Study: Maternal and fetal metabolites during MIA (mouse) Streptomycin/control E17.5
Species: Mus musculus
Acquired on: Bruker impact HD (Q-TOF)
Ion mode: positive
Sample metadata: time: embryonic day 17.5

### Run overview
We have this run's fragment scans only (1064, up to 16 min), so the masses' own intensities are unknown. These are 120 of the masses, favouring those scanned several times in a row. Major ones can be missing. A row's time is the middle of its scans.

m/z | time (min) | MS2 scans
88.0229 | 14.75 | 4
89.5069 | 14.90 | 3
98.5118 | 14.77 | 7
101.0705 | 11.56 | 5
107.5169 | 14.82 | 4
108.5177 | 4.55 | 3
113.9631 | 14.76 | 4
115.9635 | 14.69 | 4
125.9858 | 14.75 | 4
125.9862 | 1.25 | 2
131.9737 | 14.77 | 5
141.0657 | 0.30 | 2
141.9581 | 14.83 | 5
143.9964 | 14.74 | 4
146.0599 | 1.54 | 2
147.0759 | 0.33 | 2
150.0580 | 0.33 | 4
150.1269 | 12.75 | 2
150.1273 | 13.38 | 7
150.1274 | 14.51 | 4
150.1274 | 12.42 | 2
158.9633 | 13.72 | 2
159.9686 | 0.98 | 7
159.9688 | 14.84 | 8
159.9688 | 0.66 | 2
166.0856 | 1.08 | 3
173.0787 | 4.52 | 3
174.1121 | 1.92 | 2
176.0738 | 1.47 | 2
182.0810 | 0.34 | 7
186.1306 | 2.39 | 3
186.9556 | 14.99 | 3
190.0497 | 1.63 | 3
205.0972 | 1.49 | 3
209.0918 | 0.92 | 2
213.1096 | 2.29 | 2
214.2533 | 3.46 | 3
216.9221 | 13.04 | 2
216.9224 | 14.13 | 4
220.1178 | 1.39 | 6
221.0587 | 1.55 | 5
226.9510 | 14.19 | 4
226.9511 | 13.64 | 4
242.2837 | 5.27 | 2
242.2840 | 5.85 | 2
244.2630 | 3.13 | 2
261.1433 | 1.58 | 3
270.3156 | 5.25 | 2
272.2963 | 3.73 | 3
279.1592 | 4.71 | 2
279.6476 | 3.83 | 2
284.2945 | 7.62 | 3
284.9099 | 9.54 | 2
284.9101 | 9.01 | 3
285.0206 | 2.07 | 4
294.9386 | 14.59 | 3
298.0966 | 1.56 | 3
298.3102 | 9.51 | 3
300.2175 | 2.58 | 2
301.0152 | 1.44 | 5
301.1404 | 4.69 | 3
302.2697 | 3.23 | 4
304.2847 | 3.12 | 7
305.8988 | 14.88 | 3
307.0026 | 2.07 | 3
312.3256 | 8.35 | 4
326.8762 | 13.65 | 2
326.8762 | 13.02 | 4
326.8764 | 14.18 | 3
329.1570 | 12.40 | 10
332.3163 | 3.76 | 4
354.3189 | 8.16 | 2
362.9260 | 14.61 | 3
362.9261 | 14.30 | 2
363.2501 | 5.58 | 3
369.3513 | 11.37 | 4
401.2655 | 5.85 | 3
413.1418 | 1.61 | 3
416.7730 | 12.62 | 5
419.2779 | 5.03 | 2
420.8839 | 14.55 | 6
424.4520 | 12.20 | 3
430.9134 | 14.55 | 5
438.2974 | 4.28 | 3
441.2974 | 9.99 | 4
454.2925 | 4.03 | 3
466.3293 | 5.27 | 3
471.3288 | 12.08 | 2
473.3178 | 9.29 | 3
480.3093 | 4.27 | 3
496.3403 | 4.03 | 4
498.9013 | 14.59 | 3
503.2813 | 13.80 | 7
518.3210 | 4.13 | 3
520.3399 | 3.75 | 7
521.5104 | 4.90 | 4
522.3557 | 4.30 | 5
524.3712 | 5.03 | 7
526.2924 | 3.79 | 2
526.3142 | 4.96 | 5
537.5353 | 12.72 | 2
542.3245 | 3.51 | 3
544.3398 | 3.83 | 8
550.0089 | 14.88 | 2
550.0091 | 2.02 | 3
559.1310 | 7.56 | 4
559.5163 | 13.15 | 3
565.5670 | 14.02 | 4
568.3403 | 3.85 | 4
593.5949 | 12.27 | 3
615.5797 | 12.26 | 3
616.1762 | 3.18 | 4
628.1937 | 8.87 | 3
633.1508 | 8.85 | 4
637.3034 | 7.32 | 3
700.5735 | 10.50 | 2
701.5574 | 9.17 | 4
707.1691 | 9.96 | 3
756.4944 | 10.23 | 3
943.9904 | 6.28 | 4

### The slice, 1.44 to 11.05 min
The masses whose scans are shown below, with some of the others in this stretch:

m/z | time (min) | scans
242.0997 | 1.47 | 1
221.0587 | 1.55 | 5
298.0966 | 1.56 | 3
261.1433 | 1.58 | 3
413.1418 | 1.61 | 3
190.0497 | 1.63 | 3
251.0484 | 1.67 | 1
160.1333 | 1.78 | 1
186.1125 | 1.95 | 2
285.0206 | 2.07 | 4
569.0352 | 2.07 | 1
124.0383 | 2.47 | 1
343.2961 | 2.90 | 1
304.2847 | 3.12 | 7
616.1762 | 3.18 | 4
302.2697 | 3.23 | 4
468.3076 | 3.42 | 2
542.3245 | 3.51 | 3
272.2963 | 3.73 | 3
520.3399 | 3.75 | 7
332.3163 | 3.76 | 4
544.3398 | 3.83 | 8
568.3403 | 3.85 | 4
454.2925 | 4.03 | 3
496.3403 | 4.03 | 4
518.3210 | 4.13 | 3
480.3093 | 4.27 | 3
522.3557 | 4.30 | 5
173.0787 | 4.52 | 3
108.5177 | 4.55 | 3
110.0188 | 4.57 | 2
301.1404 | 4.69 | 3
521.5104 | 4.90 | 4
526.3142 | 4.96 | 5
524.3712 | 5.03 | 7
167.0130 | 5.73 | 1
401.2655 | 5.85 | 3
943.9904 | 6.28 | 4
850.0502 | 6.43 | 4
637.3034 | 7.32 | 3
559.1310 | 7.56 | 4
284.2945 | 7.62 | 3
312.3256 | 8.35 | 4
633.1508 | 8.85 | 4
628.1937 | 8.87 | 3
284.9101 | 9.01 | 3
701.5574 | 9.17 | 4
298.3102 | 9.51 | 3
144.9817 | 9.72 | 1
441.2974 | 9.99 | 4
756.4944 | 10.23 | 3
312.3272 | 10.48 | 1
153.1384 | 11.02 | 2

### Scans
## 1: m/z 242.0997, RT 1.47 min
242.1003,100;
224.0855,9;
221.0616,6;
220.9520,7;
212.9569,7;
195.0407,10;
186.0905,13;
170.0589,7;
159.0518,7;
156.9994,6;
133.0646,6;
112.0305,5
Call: Tentatively pantothenic acid, CC(C)(CO)C(O)C(=O)NCCC(=O)O or a related isomer (C9H17NO5, [M+Na]+). Another ion of the same compound would help confirm this. (p = 0.51).
Peaks: 133.0646 = C9H9O+; 242.1003 = precursor

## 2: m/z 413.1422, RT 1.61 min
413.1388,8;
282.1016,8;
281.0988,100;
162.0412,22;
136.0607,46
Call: [M+H]+ of C15H20N6O8. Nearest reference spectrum N6-Threonylcarbamoyladenosine, N(C(=O)NC(C(=O)O)C(C)O)c1ncnc2c1ncn2C1OC(CO)C(O)C1O; the fit is partial, so an isomer is as likely.
Peaks: 136.0607 = C4H10NO4+; 413.1388 = precursor

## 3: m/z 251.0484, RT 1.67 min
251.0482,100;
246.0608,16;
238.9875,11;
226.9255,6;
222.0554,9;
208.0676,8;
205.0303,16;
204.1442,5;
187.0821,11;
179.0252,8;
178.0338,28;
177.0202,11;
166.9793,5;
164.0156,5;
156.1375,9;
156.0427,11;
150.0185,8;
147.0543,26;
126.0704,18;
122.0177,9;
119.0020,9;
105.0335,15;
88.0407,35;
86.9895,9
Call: Candidate ion formulas, none certain: C11H11N2O3S+ 0.33.

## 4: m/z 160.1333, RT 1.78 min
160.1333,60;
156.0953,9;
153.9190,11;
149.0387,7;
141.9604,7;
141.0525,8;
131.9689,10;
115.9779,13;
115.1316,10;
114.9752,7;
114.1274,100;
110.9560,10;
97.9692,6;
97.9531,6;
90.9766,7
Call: Neutral losses: CH2O2 to 114.1274. Candidate ion formulas, none certain: C8H18NO2+ 0.12.

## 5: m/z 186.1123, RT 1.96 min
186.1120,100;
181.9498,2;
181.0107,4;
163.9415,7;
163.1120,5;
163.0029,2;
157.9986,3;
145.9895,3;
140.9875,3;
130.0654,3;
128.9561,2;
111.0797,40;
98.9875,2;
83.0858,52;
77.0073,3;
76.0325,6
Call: The ion is C9H16NO3+. (p = 0.92).
Peaks: 83.0858 = C6H11+; 111.0797 = C7H11O+ (loss of C2H5NO2); 186.1120 = precursor

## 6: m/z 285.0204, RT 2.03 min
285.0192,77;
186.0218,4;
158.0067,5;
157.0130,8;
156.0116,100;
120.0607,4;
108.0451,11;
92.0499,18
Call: Likely Sulfachloropyridazine, Nc1ccc(S(=O)(=O)Nc2ccc(Cl)nn2)cc1 (C10H9ClN4O2S, [M+H]+). This scan alone may not settle the call. (p = 0.74).
Chance of each structure for C10H9ClN4O2S [M+H]+: 0.74 Sulfachloropyridazine, Nc1ccc(S(=O)(=O)Nc2ccc(Cl)nn2)cc1; 0.10 Sulfaclozine, Nc1ccc(S(=O)(=O)Nc2cncc(Cl)n2)cc1; 0.16 none of these
Peaks: 92.0499 = C6H6N+ (piece *c1ccc(N)cc1); 108.0451 = C6H6NO+; 156.0116 = C6H6NO2S+ (piece *S(=O)(=O)c1ccc(N)cc1); 285.0192 = precursor

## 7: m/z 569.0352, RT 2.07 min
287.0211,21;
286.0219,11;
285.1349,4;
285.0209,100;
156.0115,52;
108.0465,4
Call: Appears at about the same time as scan 6, and the two masses fit one molecule, C10H9ClN4O2S, as [M+H]+ there and [2M+H]+ here. So this ion is probably C20H19Cl2N8O4S2+.

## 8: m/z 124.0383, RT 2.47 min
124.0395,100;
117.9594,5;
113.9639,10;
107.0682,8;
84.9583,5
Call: Ion formula probably C6H6NO2+. This scan alone may not settle the call.

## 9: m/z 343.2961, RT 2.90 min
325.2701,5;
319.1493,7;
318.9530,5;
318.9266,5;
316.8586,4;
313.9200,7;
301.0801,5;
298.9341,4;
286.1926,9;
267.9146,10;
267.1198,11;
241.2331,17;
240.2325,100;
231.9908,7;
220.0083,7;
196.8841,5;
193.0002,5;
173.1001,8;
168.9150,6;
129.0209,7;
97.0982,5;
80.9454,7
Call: Ion formula probably C19H39N2O3+. (p = 0.88). Class: Carboxylic acids and derivatives.
Peaks: 240.2325 = C15H30NO+

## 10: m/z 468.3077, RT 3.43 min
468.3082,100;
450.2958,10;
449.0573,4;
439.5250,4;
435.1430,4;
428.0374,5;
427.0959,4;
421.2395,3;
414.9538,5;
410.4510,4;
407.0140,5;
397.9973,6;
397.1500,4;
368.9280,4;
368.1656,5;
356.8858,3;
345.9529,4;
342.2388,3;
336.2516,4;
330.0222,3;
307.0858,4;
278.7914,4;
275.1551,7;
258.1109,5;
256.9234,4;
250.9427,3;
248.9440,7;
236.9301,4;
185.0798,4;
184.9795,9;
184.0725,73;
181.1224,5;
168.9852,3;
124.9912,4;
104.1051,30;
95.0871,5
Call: The ion is C22H47NO7P+. (p = 1.00).
Peaks: 95.0871 = C7H11+; 181.1224 = C11H17O2+; 184.0725 = C5H15NO4P+; 185.0798 = C9H13O4+; 258.1109 = C8H21NO6P+; 342.2388 = C15H37NO5P+; 450.2958 = C22H45NO6P+ (loss of H2O); 468.3082 = precursor

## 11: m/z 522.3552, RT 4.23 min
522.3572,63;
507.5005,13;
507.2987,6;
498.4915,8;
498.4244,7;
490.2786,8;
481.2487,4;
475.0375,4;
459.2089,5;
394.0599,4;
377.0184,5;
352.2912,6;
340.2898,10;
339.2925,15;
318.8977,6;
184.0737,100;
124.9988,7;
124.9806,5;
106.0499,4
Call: The ion is C26H53NO7P+. (p = 0.99).
Peaks: 106.0499 = C3H8NO3+; 124.9988 = C2H6O4P+; 184.0737 = C5H15NO4P+; 522.3572 = precursor

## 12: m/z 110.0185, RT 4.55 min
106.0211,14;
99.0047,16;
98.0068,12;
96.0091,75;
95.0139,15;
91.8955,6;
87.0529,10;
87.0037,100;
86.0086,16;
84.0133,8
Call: No annotation.

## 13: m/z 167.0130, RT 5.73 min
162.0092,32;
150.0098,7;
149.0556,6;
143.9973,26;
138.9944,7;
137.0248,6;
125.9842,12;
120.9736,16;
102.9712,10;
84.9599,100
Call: Likely inorganic or metal-containing ion. (p = 0.80)

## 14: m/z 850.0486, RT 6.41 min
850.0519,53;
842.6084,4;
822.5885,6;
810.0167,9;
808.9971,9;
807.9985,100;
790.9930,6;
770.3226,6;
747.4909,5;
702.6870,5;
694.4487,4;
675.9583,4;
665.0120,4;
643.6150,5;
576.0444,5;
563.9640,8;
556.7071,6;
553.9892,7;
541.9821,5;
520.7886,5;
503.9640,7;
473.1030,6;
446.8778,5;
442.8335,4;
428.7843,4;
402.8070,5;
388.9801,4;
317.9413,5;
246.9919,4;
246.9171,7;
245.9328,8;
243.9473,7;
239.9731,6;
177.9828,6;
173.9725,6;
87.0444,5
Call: Neutral losses: C3H6 to 807.9985.

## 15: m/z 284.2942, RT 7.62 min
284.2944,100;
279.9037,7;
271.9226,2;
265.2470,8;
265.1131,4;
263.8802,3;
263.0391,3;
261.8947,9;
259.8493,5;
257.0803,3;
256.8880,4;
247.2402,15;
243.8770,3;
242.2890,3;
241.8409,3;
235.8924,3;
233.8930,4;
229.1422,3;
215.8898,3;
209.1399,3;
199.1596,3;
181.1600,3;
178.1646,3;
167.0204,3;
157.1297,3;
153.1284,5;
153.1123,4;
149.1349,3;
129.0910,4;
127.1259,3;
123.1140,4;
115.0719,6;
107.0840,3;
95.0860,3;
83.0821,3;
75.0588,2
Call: Ion formula probably C18H38NO+.

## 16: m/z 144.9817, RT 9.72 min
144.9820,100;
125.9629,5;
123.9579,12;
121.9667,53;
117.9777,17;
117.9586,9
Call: Ion formula probably C2H7ClO3P+.

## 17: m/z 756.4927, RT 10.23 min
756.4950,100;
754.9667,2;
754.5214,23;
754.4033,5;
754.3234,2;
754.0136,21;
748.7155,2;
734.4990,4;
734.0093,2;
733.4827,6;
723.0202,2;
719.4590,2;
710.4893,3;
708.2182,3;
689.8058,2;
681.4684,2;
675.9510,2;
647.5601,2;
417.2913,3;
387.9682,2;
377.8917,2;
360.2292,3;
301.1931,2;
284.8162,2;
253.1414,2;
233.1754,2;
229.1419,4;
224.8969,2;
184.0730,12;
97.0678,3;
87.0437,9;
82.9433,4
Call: Neutral losses: CH2O2 to 710.4893.

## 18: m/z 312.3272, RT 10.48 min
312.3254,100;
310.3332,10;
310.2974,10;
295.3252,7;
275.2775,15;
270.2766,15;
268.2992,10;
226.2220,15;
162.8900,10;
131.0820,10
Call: Ion formula probably C20H42NO+. This scan alone may not settle the call.

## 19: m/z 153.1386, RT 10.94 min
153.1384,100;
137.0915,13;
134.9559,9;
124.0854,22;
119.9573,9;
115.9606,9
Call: Ion formula probably C9H17N2+.

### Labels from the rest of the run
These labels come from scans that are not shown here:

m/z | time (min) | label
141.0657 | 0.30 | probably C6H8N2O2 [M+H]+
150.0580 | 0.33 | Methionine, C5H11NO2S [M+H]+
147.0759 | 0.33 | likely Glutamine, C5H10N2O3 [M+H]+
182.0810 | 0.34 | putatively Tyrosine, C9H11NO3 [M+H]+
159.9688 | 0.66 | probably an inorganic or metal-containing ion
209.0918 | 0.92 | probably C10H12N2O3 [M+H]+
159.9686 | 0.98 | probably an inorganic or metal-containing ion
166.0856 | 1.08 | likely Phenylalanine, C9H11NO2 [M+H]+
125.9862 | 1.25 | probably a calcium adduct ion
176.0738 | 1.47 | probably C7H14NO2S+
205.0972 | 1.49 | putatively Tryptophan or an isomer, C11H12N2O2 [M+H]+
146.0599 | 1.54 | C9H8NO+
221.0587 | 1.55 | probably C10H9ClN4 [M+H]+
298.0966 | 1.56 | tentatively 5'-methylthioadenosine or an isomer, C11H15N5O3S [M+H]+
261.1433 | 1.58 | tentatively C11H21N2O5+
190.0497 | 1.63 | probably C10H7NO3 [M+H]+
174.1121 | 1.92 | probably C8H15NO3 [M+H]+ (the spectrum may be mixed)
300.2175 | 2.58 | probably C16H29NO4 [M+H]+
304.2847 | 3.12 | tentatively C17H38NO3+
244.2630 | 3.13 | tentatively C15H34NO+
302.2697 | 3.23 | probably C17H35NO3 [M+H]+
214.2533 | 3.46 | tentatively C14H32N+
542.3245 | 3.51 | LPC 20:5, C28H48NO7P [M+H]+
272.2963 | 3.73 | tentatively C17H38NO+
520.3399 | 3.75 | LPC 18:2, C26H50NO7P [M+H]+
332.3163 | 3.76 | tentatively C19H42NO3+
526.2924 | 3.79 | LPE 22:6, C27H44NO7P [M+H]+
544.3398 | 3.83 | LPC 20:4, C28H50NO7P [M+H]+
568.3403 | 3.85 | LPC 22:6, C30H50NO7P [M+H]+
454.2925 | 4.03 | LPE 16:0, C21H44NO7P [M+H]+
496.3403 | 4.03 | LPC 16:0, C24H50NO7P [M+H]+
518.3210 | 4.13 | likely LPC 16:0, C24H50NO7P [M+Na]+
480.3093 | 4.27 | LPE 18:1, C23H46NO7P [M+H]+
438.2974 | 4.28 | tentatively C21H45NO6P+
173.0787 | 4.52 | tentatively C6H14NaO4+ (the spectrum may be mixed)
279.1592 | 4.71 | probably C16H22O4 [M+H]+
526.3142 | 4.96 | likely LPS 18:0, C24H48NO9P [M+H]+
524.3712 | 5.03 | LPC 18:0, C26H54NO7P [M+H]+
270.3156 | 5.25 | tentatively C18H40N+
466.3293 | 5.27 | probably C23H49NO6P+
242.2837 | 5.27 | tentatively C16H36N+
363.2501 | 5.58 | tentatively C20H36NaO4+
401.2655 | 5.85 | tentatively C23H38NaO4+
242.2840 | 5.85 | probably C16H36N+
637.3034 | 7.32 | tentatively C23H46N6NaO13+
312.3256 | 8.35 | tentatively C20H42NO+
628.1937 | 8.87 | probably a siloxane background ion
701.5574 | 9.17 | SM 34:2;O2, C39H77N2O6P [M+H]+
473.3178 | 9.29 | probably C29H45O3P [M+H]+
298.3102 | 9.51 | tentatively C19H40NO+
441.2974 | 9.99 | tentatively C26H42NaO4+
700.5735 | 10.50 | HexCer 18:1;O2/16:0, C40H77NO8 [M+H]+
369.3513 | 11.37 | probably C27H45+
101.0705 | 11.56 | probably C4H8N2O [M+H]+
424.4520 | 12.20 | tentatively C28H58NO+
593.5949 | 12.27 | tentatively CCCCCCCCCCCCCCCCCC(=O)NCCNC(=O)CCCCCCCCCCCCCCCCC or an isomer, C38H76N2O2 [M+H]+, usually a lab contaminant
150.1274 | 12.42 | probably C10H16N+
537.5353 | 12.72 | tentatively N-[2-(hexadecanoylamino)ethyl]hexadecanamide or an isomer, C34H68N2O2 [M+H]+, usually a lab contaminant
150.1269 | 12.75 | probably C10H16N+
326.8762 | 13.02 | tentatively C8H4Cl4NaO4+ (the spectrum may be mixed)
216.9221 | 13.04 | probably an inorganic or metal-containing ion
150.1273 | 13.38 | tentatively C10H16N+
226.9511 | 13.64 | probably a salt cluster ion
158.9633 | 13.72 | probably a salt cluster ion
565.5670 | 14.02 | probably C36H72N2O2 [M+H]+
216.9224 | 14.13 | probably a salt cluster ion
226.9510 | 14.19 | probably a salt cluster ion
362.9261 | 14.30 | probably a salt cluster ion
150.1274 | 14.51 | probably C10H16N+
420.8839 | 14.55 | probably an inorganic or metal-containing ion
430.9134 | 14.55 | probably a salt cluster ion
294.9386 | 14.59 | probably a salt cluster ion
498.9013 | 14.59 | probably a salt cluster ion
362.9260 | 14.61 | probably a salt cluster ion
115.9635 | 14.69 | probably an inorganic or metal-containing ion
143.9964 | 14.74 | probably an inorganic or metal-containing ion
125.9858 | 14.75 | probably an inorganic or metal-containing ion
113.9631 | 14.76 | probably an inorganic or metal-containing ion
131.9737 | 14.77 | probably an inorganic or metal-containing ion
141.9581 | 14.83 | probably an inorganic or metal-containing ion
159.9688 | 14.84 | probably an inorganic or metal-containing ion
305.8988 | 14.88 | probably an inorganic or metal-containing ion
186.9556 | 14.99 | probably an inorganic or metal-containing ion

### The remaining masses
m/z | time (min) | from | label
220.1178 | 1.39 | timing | probably [M+H]+ of the molecule that gives 242.0997 (tentatively pantothenic acid or an isomer)
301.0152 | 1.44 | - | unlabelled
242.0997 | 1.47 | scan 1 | tentatively pantothenic acid or an isomer, C9H17NO5 [M+Na]+
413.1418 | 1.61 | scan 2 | tentatively N6-Threonylcarbamoyladenosine or an isomer, C15H20N6O8 [M+H]+
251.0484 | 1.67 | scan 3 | unlabelled
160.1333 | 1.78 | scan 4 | unlabelled
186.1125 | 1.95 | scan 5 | C9H16NO3+
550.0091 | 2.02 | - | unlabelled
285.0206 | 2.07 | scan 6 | likely Sulfachloropyridazine, C10H9ClN4O2S [M+H]+, often an added standard
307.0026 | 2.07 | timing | probably [M+Na]+ of the molecule that gives 285.0206 (likely Sulfachloropyridazine), often an added standard
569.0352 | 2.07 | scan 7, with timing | probably [2M+H]+ of the molecule that gives 285.0206 (likely Sulfachloropyridazine), often an added standard
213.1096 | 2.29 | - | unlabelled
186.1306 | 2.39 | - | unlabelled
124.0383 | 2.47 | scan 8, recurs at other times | tentatively C6H6NO2+ (perhaps background, or a peak's tail)
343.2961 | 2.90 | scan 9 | tentatively C19H39N2O3+
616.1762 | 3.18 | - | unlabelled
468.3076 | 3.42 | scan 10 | C22H47NO7P+
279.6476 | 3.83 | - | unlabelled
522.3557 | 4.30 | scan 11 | C26H53NO7P+
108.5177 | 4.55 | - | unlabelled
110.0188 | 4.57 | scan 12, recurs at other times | unlabelled (perhaps background, or a peak's tail)
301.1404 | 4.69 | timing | probably [M+Na]+ of the molecule that gives 279.1592 (C16H22O4)
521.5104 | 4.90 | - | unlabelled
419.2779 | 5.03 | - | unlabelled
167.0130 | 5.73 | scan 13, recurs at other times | probably an inorganic or metal-containing ion (perhaps background, or a peak's tail)
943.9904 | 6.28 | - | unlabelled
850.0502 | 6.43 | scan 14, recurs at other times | unlabelled (perhaps background, or a peak's tail)
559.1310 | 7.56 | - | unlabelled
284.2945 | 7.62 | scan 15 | tentatively C18H38NO+
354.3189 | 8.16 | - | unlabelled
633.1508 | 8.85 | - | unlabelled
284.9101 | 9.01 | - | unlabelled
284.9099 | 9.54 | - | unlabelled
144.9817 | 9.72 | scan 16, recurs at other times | tentatively C2H7ClO3P+ (perhaps background, or a peak's tail)
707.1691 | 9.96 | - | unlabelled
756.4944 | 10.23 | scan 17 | unlabelled
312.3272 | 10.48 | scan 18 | tentatively C20H42NO+
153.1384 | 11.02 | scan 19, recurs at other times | tentatively C9H17N2+ (perhaps background, or a peak's tail)
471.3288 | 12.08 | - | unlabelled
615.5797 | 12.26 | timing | probably [M+Na]+ of the molecule that gives 593.5949 (C38H76N2O2), usually a lab contaminant
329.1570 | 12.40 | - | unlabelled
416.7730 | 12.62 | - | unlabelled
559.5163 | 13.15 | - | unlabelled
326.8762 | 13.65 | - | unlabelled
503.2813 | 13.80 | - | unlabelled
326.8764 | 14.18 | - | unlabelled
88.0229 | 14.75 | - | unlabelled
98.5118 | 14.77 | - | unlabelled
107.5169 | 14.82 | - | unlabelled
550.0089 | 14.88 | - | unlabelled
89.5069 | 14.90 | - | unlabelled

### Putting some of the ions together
- At 1.47 min, 2 masses probably come from one molecule, tentatively pantothenic acid or an isomer (C9H17NO5): 242.0997 [M+Na]+ and 220.1178 [M+H]+.
- At 2.07 min, 3 masses probably come from one molecule, likely Sulfachloropyridazine (C10H9ClN4O2S), often an added standard: 285.0206 [M+H]+, 307.0026 [M+Na]+ and 569.0352 [2M+H]+.
- At 4.71 min, 2 masses probably come from one molecule, C16H22O4: 279.1592 [M+H]+ and 301.1404 [M+Na]+.
- At 12.27 min, 2 masses probably come from one molecule, tentatively CCCCCCCCCCCCCCCCCC(=O)NCCNC(=O)CCCCCCCCCCCCCCCCC or an isomer (C38H76N2O2), usually a lab contaminant: 593.5949 [M+H]+ and 615.5797 [M+Na]+.